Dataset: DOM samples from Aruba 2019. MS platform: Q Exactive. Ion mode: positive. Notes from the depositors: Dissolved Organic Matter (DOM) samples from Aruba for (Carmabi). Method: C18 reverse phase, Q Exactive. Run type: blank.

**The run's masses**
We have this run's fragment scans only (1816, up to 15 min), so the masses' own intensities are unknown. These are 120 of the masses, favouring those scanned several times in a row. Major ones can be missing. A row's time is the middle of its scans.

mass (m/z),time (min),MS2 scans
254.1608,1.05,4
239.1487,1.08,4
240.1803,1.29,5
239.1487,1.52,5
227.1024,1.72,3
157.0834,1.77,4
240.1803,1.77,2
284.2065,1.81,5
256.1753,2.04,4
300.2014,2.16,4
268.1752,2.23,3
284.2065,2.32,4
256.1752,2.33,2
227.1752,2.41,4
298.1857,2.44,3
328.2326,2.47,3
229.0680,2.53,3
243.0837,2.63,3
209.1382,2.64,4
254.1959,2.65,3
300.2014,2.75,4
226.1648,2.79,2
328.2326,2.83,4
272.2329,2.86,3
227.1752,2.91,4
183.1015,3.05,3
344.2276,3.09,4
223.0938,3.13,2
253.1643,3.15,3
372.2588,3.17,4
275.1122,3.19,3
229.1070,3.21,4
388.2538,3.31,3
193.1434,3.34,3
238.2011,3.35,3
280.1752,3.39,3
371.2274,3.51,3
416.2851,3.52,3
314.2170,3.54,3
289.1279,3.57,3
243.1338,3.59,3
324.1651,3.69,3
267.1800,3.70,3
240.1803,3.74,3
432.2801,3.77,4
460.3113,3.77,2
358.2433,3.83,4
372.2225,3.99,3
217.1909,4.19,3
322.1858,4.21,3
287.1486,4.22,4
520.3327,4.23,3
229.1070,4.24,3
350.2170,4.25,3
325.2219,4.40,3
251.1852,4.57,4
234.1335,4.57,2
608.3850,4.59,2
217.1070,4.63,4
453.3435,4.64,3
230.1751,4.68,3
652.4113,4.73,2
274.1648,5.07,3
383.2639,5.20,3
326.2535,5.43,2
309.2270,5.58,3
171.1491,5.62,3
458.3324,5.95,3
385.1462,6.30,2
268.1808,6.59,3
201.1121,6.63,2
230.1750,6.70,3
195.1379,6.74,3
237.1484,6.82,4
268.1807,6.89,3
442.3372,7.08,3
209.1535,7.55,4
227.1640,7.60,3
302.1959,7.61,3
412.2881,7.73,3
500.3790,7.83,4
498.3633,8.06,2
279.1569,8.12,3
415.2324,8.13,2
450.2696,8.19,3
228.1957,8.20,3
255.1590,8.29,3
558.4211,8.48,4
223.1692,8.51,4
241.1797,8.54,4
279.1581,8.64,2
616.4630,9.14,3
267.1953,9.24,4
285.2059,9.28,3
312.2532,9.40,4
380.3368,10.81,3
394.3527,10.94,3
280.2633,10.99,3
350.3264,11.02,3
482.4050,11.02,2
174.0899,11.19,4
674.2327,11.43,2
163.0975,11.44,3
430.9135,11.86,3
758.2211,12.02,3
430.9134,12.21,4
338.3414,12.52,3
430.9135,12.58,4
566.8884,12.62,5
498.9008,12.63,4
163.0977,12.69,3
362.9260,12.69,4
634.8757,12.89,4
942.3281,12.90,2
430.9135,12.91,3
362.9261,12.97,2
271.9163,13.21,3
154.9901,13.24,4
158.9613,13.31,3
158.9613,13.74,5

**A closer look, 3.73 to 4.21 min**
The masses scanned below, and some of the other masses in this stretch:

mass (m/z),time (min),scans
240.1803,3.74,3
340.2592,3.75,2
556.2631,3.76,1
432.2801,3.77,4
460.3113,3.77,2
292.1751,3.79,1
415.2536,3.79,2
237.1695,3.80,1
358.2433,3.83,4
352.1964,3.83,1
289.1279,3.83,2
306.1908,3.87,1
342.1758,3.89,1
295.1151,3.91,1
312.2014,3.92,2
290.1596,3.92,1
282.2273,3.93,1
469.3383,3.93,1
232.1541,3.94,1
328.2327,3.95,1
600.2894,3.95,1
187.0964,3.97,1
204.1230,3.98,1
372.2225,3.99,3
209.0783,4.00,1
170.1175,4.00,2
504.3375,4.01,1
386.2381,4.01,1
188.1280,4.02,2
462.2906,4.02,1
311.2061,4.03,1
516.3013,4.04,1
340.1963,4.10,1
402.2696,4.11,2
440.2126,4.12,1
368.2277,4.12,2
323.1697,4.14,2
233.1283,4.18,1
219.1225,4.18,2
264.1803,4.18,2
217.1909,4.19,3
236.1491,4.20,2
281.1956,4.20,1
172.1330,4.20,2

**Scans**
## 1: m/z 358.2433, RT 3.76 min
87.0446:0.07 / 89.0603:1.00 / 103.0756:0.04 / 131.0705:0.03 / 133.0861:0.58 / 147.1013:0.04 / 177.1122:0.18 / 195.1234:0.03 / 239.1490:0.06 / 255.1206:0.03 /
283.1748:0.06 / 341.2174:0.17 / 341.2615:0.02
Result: Ion C15H36NO8+, likely [M+NH4]+ of C15H32O8; structure open. Likely class: Organooxygen compounds.
Annotated peaks:
341.2174 C15H33O8+ (NH3 lost)
283.1748 C12H27O7+ (C3H9NO lost)
239.1490 C10H23O6+
177.1122 C8H17O4+
147.1013 C7H15O3+
133.0861 C6H13O3+
89.0603 C4H9O2+
87.0446 C4H7O2+

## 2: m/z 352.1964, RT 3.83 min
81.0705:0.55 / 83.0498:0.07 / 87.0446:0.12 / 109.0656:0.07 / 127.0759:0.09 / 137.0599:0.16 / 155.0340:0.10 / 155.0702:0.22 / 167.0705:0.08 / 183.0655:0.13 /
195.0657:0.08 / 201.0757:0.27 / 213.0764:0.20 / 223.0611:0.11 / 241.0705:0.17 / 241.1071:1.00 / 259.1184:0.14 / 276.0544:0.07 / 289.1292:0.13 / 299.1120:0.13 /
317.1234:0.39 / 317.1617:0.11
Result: Small ions: 127.0759 C7H11O2+, 87.0446 C4H7O2+, 83.0498 C5H7O+, 81.0705 C6H9+. Formula: undetermined. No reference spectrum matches.

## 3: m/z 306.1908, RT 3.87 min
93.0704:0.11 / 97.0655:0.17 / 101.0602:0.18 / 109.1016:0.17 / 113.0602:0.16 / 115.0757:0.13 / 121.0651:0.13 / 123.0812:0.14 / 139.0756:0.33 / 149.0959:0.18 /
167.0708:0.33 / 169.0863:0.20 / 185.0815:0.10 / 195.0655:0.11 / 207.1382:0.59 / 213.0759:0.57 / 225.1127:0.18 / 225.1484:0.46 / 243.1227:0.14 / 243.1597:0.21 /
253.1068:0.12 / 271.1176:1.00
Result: Small ions: 123.0812 C8H11O+, 121.0651 C8H9O+, 115.0757 C6H11O2+, 113.0602 C6H9O2+, 109.1016 C8H13+, 101.0602 C5H9O2+, 97.0655 C6H9O+, 93.0704 C7H9+. Formula: undetermined. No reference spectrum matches.

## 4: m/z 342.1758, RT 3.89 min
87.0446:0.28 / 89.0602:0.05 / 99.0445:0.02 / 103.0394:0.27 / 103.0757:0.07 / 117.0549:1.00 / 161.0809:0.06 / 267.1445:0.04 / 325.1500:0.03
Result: Tentatively COC(=O)COCCOCCOCCOCCOCC(=O)O (C13H24O9, [M+NH4]+). Likely class: Carboxylic acids and derivatives.
Annotated peaks:
161.0809 C7H13O4+
117.0549 C5H9O3+
103.0757 C5H11O2+
103.0394 C4H7O3+
89.0602 C4H9O2+
87.0446 C4H7O2+
Candidates for C13H24O9 [M+NH4]+, with the chance of each:
COC(=O)COCCOCCOCCOCCOCC(=O)O 0.59
not listed 0.41

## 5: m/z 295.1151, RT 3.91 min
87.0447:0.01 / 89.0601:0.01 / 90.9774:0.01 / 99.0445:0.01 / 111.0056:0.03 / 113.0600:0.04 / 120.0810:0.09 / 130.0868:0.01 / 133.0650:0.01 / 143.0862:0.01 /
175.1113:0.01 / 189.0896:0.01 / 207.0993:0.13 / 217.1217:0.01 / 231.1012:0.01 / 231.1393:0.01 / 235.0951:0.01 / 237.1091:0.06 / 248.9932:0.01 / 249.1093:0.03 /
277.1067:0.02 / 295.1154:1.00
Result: Mass differences fit CH2O2 to 249.1093. Small ions: 143.0862 C11H11+, 130.0868 C6H12NO2+, 120.0810 C8H10N+, 113.0600 C6H9O2+, 99.0445 C5H7O2+, 89.0601 C4H9O2+, 87.0447 C4H7O2+. Possible markers: 120.0810 (phenylalanine immonium). Formula: undetermined. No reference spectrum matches.

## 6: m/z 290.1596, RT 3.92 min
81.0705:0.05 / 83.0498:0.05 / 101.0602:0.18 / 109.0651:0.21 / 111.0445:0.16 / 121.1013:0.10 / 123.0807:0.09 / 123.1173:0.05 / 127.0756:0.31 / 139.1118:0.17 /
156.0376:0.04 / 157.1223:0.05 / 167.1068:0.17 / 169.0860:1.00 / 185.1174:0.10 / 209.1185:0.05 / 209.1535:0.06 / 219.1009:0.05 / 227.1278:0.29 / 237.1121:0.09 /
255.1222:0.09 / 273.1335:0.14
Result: Composition C13H24NO6+; not identified further.
Annotated peaks:
273.1335 C13H21O6+ (NH3 lost)
237.1121 C13H17O4+ (2 H2O + NH3 lost)
227.1278 C12H19O4+ (CH5NO2 lost)
209.1185 C12H17O3+
185.1174 C10H17O3+
169.0860 C9H13O3+
167.1068 C10H15O2+
157.1223 C9H17O2+
139.1118 C9H15O+
127.0756 C7H11O2+
123.1173 C9H15+
123.0807 C8H11O+
121.1013 C9H13+
111.0445 C6H7O2+
109.0651 C7H9O+
101.0602 C5H9O2+
83.0498 C5H7O+
81.0705 C6H9+

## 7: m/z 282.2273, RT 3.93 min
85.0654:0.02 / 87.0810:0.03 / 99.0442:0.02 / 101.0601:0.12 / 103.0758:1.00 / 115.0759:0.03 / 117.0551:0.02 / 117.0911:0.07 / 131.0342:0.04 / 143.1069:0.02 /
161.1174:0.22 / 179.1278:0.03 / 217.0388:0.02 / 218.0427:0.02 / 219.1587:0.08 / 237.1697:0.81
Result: Ion C13H32NO5+, likely [M+NH4]+ of C13H28O5; structure open.
Annotated peaks:
237.1697 C11H25O5+ (C2H7N lost)
219.1587 C11H23O4+
117.0911 C6H13O2+
103.0758 C5H11O2+
101.0601 C5H9O2+

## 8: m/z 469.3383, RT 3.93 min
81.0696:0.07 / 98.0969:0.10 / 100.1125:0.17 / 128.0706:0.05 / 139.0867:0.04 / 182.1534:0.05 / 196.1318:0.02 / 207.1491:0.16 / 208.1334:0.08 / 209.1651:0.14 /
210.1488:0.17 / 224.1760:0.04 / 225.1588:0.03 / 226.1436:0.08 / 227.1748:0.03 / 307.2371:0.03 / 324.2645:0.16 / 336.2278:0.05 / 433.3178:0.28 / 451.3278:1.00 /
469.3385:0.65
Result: Ion C24H45N4O5+, likely [M+H]+ of C24H44N4O5; structure open.
Annotated peaks:
469.3385 C24H45N4O5+ (precursor)
451.3278 C24H43N4O4+ (H2O lost)
433.3178 C24H41N4O3+ (2 H2O lost)
336.2278 C18H30N3O3+
324.2645 C18H34N3O2+
226.1436 C12H20NO3+
210.1488 C12H20NO2+
209.1651 C12H21N2O+
208.1334 C12H18NO2+
207.1491 C12H19N2O+
182.1534 C11H20NO+
128.0706 C6H10NO2+
100.1125 C6H14N+
98.0969 C6H12N+
81.0696 C6H9+

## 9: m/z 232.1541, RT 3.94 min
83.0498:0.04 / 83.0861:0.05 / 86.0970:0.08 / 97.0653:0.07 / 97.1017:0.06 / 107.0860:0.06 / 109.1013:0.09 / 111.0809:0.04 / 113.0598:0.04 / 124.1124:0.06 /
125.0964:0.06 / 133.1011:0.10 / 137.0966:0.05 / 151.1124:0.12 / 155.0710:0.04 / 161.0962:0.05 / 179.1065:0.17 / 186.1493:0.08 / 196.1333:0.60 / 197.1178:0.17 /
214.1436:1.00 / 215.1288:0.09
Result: Composition C11H22NO4+; not identified further.
Annotated peaks:
215.1288 C11H19O4+ (NH3 lost)
214.1436 C11H20NO3+ (H2O lost)
197.1178 C11H17O3+ (H2O + NH3 lost)
196.1333 C11H18NO2+ (2 H2O lost)
186.1493 C10H20NO2+ (CH2O2 lost)
179.1065 C11H15O2+ (2 H2O + NH3 lost)
161.0962 C11H13O+
155.0710 C8H11O3+
151.1124 C10H15O+
137.0966 C9H13O+
133.1011 C10H13+
125.0964 C8H13O+
124.1124 C8H14N+
113.0598 C6H9O2+
111.0809 C7H11O+
109.1013 C8H13+
107.0860 C8H11+
97.1017 C7H13+
97.0653 C6H9O+
86.0970 C5H12N+
83.0861 C6H11+

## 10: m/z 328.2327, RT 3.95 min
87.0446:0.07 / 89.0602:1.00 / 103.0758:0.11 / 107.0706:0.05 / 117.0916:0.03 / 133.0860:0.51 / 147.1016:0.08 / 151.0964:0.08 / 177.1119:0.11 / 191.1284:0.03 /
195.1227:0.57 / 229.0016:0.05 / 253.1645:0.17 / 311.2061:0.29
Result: Ion C14H34NO7+, likely [M+NH4]+ of C14H30O7; structure open. Likely class: Organooxygen compounds.
Annotated peaks:
311.2061 C14H31O7+ (NH3 lost)
253.1645 C11H25O6+ (C3H9NO lost)
195.1227 C8H19O5+
177.1119 C8H17O4+
151.0964 C6H15O4+
147.1016 C7H15O3+
133.0860 C6H13O3+
107.0706 C4H11O3+
103.0758 C5H11O2+
89.0602 C4H9O2+
87.0446 C4H7O2+
Candidates for C14H30O7 [M+NH4]+, with the chance of each:
OCCCOCCOCCOCCOCCOCCCO 0.10
OCCCOCCCOCCOCCOCCOCCO (in silico) 0.05
CC(O)COC(C)COCCOCCOCCOCCO (in silico) 0.04
not listed 0.81

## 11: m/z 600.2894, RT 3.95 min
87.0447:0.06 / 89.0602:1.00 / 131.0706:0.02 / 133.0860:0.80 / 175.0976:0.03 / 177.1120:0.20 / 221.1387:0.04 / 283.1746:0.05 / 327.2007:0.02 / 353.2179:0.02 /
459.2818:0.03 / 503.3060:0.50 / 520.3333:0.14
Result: Tentatively O=S(=O)(O)OCCOCCOCCOCCOCCOCCOCCOCCOCCOCCOCCO (C22H46O15S, [M+NH4]+).
Annotated peaks:
503.3060 C22H47O12+ (H3NO3S lost)
221.1387 C10H21O5+
177.1120 C8H17O4+
133.0860 C6H13O3+
89.0602 C4H9O2+
87.0447 C4H7O2+
Candidates for C22H46O15S [M+NH4]+, with the chance of each:
O=S(=O)(O)OCCOCCOCCOCCOCCOCCOCCOCCOCCOCCOCCO 0.67
not listed 0.33

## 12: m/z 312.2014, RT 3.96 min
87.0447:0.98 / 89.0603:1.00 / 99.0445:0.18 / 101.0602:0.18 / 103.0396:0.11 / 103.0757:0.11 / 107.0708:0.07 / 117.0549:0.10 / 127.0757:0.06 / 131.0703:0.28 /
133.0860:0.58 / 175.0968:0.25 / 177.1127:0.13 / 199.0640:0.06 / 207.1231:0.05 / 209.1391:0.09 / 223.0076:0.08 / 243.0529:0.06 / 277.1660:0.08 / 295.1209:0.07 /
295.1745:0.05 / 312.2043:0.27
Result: Ion C13H30NO7+, likely [M+NH4]+ of C13H26O7; structure open.
Annotated peaks:
312.2043 C13H30NO7+ (precursor)
277.1660 C13H25O6+ (H2O + NH3 lost)
209.1391 C9H21O5+
207.1231 C9H19O5+
177.1127 C8H17O4+
133.0860 C6H13O3+
131.0703 C6H11O3+
127.0757 C7H11O2+
117.0549 C5H9O3+
107.0708 C4H11O3+
103.0757 C5H11O2+
103.0396 C4H7O3+
101.0602 C5H9O2+
99.0445 C5H7O2+
89.0603 C4H9O2+
87.0447 C4H7O2+
Candidates for C13H26O7 [M+NH4]+, with the chance of each:
COCCOCCOCCOCCOCCC(=O)OC 0.29
OCCOCCOCCOCCOCCOCC1CO1 0.04
COCCOCCOCCOCCOCCOCC=O 0.04
not listed 0.63

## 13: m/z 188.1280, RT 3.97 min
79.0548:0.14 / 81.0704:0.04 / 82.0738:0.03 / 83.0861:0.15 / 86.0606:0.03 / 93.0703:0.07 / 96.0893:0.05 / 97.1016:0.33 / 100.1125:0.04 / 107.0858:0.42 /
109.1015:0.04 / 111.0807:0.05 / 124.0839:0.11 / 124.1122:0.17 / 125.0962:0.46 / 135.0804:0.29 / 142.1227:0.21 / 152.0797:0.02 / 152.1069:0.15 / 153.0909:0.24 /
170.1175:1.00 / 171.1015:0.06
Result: Tentatively 9-amino-9-oxononanoic acid, NC(=O)CCCCCCCC(=O)O (C9H17NO3, [M+H]+).
Annotated peaks:
171.1015 C9H15O3+ (NH3 lost)
170.1175 C9H16NO2+ (H2O lost)
153.0909 C9H13O2+ (H2O + NH3 lost)
152.1069 C9H14NO+ (2 H2O lost)
142.1227 C8H16NO+ (CH2O2 lost)
135.0804 C9H11O+ (2 H2O + NH3 lost)
125.0962 C8H13O+ (CH5NO2 lost)
124.1122 C8H14N+ (CH2O2 + H2O lost)
111.0807 C7H11O+ (C2H7NO2 lost)
107.0858 C8H11+
97.1016 C7H13+ (C2H5NO3 lost)
93.0703 C7H9+
83.0861 C6H11+
81.0704 C6H9+
79.0548 C6H7+
Candidates for C9H17NO3 [M+H]+, with the chance of each:
9-amino-9-oxononanoic acid, NC(=O)CCCCCCCC(=O)O 0.53
8-amino-7-oxononanoic acid, CC(N)C(=O)CCCCCC(=O)O 0.07
8-amino-2-methyl-8-oxooctanoic acid, CC(CCCCCC(N)=O)C(=O)O 0.05
not listed 0.35

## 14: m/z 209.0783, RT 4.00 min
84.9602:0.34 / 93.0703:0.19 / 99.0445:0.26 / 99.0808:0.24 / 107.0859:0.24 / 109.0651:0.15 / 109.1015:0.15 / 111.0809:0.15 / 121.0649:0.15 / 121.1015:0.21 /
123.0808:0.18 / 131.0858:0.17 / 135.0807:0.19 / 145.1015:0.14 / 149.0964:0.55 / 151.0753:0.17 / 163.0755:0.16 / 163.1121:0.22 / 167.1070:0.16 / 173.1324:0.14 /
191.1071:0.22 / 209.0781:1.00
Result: Ion C9H14NaO4+, likely [M+Na]+ of C9H14O4; structure open. This ion alone may not settle the call.
Annotated peaks:
209.0781 C9H14NaO4+ (precursor)
151.0753 C9H11O2+
135.0807 C9H11O+
123.0808 C8H11O+ (CH3NaO3 lost)
121.0649 C8H9O+
111.0809 C7H11O+ (C2H3NaO3 lost)
109.0651 C7H9O+
107.0859 C8H11+
99.0808 C6H11O+
99.0445 C5H7O2+
93.0703 C7H9+

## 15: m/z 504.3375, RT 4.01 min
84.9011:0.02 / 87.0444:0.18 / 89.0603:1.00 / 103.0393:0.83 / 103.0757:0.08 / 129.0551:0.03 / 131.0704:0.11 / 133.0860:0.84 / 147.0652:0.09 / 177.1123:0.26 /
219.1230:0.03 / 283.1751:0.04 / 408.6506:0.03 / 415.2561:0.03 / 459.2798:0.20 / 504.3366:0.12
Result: Ion C22H50NO11+, likely [M+NH4]+ of C22H46O11; structure open. Likely class: Organooxygen compounds.
Annotated peaks:
504.3366 C22H50NO11+ (precursor)
459.2798 C20H43O11+ (C2H7N lost)
177.1123 C8H17O4+
147.0652 C6H11O4+
133.0860 C6H13O3+
131.0704 C6H11O3+
103.0757 C5H11O2+
103.0393 C4H7O3+
89.0603 C4H9O2+
87.0444 C4H7O2+

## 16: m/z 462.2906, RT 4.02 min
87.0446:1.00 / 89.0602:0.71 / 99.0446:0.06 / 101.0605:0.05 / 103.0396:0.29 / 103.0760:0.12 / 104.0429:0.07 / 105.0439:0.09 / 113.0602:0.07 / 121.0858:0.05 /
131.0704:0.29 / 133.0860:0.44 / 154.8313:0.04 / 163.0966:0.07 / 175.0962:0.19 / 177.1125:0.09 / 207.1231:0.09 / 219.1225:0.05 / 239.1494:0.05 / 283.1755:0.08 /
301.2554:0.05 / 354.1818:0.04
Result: Tentatively OCCOCCOCCOCCOCCOCCOCCOCCOCCOCO or a related isomer (C19H40O11, [M+NH4]+).
Annotated peaks:
283.1755 C12H27O7+
239.1494 C10H23O6+
219.1225 C10H19O5+
207.1231 C9H19O5+
177.1125 C8H17O4+
175.0962 C8H15O4+
163.0966 C7H15O4+
133.0860 C6H13O3+
131.0704 C6H11O3+
121.0858 C5H13O3+
113.0602 C6H9O2+
103.0760 C5H11O2+
103.0396 C4H7O3+
101.0605 C5H9O2+
99.0446 C5H7O2+
89.0602 C4H9O2+
87.0446 C4H7O2+

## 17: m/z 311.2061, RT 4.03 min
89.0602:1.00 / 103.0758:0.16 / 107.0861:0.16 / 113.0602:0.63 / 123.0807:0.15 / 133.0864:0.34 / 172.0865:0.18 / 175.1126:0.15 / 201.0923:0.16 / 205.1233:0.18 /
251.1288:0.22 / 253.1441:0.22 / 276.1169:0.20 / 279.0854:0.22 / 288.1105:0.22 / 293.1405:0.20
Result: Elutes with scan 10, and the two masses fit one molecule, C14H30O7, as [M+NH4]+ there and [M+H]+ here. So this ion is probably C14H31O7+.
Annotated peaks:
133.0864 C6H13O3+
123.0807 C8H11O+
113.0602 C6H9O2+
107.0861 C8H11+
103.0758 C5H11O2+
89.0602 C4H9O2+
Candidates for C14H30O7 [M+H]+, with the chance of each:
COCCOCCOCCOCCOCCOCCOC 0.44
not listed 0.56

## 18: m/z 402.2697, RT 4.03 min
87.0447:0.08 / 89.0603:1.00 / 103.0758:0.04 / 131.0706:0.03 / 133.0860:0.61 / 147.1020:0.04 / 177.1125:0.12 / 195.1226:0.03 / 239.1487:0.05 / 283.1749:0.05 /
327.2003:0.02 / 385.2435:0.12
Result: Ion C17H40NO9+, likely [M+NH4]+ of C17H36O9; structure open. Likely class: Organooxygen compounds.
Annotated peaks:
385.2435 C17H37O9+ (NH3 lost)
283.1749 C12H27O7+
239.1487 C10H23O6+
177.1125 C8H17O4+
133.0860 C6H13O3+
103.0758 C5H11O2+
89.0603 C4H9O2+
87.0447 C4H7O2+
Candidates for C17H36O9 [M+NH4]+, with the chance of each:
COCCOCCOCCOCCOCCOCCOCCOCCO 0.23
OCCOCCOCCOCCCOCCOCCOCCOCCO (in silico) 0.06
OCCOCCOCCCOCCOCCOCCOCCOCCO (in silico) 0.03
not listed 0.68

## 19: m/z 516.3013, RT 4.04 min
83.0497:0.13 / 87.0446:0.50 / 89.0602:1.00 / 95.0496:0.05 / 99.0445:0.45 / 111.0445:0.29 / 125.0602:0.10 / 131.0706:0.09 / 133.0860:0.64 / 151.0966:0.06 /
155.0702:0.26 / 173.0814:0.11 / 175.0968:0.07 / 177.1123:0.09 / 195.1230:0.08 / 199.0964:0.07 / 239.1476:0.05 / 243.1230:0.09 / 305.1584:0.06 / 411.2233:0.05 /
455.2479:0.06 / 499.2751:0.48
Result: Ion formula probably C22H46NO12+.
Annotated peaks:
499.2751 C22H43O12+ (NH3 lost)
411.2233 C18H35O10+
243.1230 C12H19O5+
199.0964 C10H15O4+
195.1230 C8H19O5+
177.1123 C8H17O4+
175.0968 C8H15O4+
173.0814 C8H13O4+
155.0702 C8H11O3+
151.0966 C6H15O4+
133.0860 C6H13O3+
131.0706 C6H11O3+
125.0602 C7H9O2+
111.0445 C6H7O2+
99.0445 C5H7O2+
95.0496 C6H7O+
89.0602 C4H9O2+
87.0446 C4H7O2+
83.0497 C5H7O+
Candidates for C22H42O12 [M+NH4]+, with the chance of each:
OCCOCCOCCOCCOC1COC2C(OCCOCCOCCOCCO)COC12 0.28
O=C(CCCCC(=O)OCCOCCOCCOCCO)OCCOCCOCCOCCO 0.06
OCCOCCOCCOCCOCCOC1COC2C(OCCOCCOCCO)COC12 (in silico) 0.03
not listed 0.63

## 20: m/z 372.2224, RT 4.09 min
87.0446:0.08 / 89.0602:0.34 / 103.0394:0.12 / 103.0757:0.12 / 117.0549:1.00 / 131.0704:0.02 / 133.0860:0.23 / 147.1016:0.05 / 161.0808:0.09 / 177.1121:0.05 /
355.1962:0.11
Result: Likely COC(=O)COCCOCCOCCOCCOCCOCCO (C15H30O9, [M+NH4]+). Likely class: Carboxylic acids and derivatives.
Annotated peaks:
355.1962 C15H31O9+ (NH3 lost)
177.1121 C8H17O4+ from *CCOCCOCCOCCO
161.0808 C7H13O4+
147.1016 C7H15O3+
133.0860 C6H13O3+ from *CCOCCOCCO
117.0549 C5H9O3+
103.0757 C5H11O2+
103.0394 C4H7O3+
89.0602 C4H9O2+ from *CCOCCO
87.0446 C4H7O2+
Candidates for C15H30O9 [M+NH4]+, with the chance of each:
COC(=O)COCCOCCOCCOCCOCCOCCO 0.73
O=C(O)CCOCCOCCOCCOCCOCCOCCO 0.05
not listed 0.22

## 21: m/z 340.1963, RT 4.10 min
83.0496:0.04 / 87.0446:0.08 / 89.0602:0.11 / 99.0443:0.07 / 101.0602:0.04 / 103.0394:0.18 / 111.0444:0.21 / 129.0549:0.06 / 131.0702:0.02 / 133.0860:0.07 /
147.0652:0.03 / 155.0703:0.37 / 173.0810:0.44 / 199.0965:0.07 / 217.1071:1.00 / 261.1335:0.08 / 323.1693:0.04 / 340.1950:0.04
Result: Ion C14H30NO8+, likely [M+NH4]+ of C14H26O8; structure open. Likely class: Fatty Acyls.
Annotated peaks:
340.1950 C14H30NO8+ (precursor)
261.1335 C12H21O6+
173.0810 C8H13O4+
155.0703 C8H11O3+
133.0860 C6H13O3+
129.0549 C6H9O3+
111.0444 C6H7O2+
103.0394 C4H7O3+
101.0602 C5H9O2+
99.0443 C5H7O2+
89.0602 C4H9O2+
87.0446 C4H7O2+
Candidates for C14H26O8 [M+NH4]+, with the chance of each:
bis[2-(2-hydroxyethoxy)ethyl] hexanedioate, O=C(CCCCC(=O)OCCOCCO)OCCOCCO 0.46
not listed 0.54

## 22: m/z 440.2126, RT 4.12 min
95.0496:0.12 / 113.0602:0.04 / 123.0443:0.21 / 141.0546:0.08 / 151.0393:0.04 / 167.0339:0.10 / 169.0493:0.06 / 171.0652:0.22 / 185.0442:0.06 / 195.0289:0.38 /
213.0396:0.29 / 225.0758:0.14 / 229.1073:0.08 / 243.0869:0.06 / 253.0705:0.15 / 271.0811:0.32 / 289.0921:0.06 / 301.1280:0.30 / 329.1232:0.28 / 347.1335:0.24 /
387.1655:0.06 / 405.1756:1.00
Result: Mass differences fit H2O + NH3 to 405.1756. Small ions: 141.0546 C7H9O3+, 123.0443 C7H7O2+, 95.0496 C6H7O+. Formula: undetermined. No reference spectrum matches.

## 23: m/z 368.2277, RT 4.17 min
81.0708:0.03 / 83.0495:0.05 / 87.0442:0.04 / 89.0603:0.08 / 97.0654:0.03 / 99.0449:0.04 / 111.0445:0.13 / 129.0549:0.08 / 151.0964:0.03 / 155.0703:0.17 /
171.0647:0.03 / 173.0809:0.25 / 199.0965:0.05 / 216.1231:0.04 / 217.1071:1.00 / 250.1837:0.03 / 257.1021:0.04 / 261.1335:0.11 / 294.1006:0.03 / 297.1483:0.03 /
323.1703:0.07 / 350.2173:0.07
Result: Composition C16H34NO8+; not identified further. Much of the strong signal is not assigned to this ion.

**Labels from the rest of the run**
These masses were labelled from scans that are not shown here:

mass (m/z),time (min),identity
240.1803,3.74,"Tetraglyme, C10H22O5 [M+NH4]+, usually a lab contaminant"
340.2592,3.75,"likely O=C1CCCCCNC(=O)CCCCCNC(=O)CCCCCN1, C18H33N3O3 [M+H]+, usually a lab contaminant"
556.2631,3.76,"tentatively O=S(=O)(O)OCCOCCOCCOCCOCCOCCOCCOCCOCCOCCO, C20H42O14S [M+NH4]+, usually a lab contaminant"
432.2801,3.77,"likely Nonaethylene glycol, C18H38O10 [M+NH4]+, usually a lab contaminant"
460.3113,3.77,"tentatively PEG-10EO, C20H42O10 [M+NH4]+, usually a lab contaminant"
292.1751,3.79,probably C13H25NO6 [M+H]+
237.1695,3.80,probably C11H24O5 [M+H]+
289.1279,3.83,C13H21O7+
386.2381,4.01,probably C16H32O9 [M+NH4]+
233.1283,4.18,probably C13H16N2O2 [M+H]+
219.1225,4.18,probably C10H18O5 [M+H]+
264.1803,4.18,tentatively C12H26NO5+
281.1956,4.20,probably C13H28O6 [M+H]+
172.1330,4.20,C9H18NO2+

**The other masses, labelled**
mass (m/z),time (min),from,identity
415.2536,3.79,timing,"probably [M+H]+ of the molecule that gives 432.2801 (likely Nonaethylene glycol), usually a lab contaminant"
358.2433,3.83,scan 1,"probably C15H32O8 [M+NH4]+, in a PEG-type series, so probably a contaminant"
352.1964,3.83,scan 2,unknown
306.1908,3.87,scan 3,unknown
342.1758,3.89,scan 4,"tentatively COC(=O)COCCOCCOCCOCCOCC(=O)O, C13H24O9 [M+NH4]+, usually a lab contaminant"
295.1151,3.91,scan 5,unknown
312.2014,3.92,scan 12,probably C13H26O7 [M+NH4]+
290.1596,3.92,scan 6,C13H24NO6+
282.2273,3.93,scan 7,probably C13H28O5 [M+NH4]+
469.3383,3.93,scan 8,probably C24H44N4O5 [M+H]+
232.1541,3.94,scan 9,C11H22NO4+
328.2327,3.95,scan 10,probably C14H30O7 [M+NH4]+
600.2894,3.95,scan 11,"tentatively O=S(=O)(O)OCCOCCOCCOCCOCCOCCOCCOCCOCCOCCOCCO, C22H46O15S [M+NH4]+, usually a lab contaminant"
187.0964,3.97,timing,probably [M+H]+ of the molecule that gives 209.0783 (C9H14O4)
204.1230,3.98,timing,probably [M+NH4]+ of the molecule that gives 209.0783 (C9H14O4)
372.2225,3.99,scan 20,"likely COC(=O)COCCOCCOCCOCCOCCOCCO, C15H30O9 [M+NH4]+, usually a lab contaminant"
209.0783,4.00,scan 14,probably C9H14O4 [M+Na]+
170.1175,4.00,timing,probably [M+H-H2O]+ of the molecule that gives 188.1280 (tentatively 9-amino-9-oxononanoic acid)
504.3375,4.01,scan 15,"probably C22H46O11 [M+NH4]+, in a PEG-type series, so probably a contaminant"
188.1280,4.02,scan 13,"tentatively 9-amino-9-oxononanoic acid, C9H17NO3 [M+H]+"
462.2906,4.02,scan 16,"tentatively OCCOCCOCCOCCOCCOCCOCCOCCOCCOCO or an isomer, C19H40O11 [M+NH4]+, usually a lab contaminant"
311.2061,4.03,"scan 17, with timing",probably [M+H]+ of the molecule that gives 328.2327 (C14H30O7)
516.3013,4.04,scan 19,tentatively C22H46NO12+
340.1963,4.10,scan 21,probably C14H26O8 [M+NH4]+
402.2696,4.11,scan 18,"probably C17H36O9 [M+NH4]+, in a PEG-type series, so probably a contaminant"
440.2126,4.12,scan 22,unknown
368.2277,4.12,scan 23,probably C16H34NO8+ (the spectrum may be mixed)
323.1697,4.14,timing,probably [M+H]+ of the molecule that gives 340.1963 (C14H26O8)
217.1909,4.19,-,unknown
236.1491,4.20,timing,probably [M+NH4]+ of the molecule that gives 219.1225 (C10H18O5)

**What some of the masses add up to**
- At 3.77 min, 2 masses probably come from one molecule, likely Nonaethylene glycol (C18H38O10), usually a lab contaminant: 432.2801 [M+NH4]+ and 415.2536 [M+H]+.
- At 3.95 min, 2 masses probably come from one molecule, C14H30O7: 328.2327 [M+NH4]+ and 311.2061 [M+H]+.
- At 4.00 min, 3 masses probably come from one molecule, C9H14O4: 209.0783 [M+Na]+, 187.0964 [M+H]+ and 204.1230 [M+NH4]+.
- At 4.02 min, 2 masses probably come from one molecule, tentatively 9-amino-9-oxononanoic acid (C9H17NO3): 188.1280 [M+H]+ and 170.1175 [M+H-H2O]+.
- At 4.10 min, 2 masses probably come from one molecule, C14H26O8: 340.1963 [M+NH4]+ and 323.1697 [M+H]+.
- At 4.18 min, 2 masses probably come from one molecule, C10H18O5: 219.1225 [M+H]+ and 236.1491 [M+NH4]+.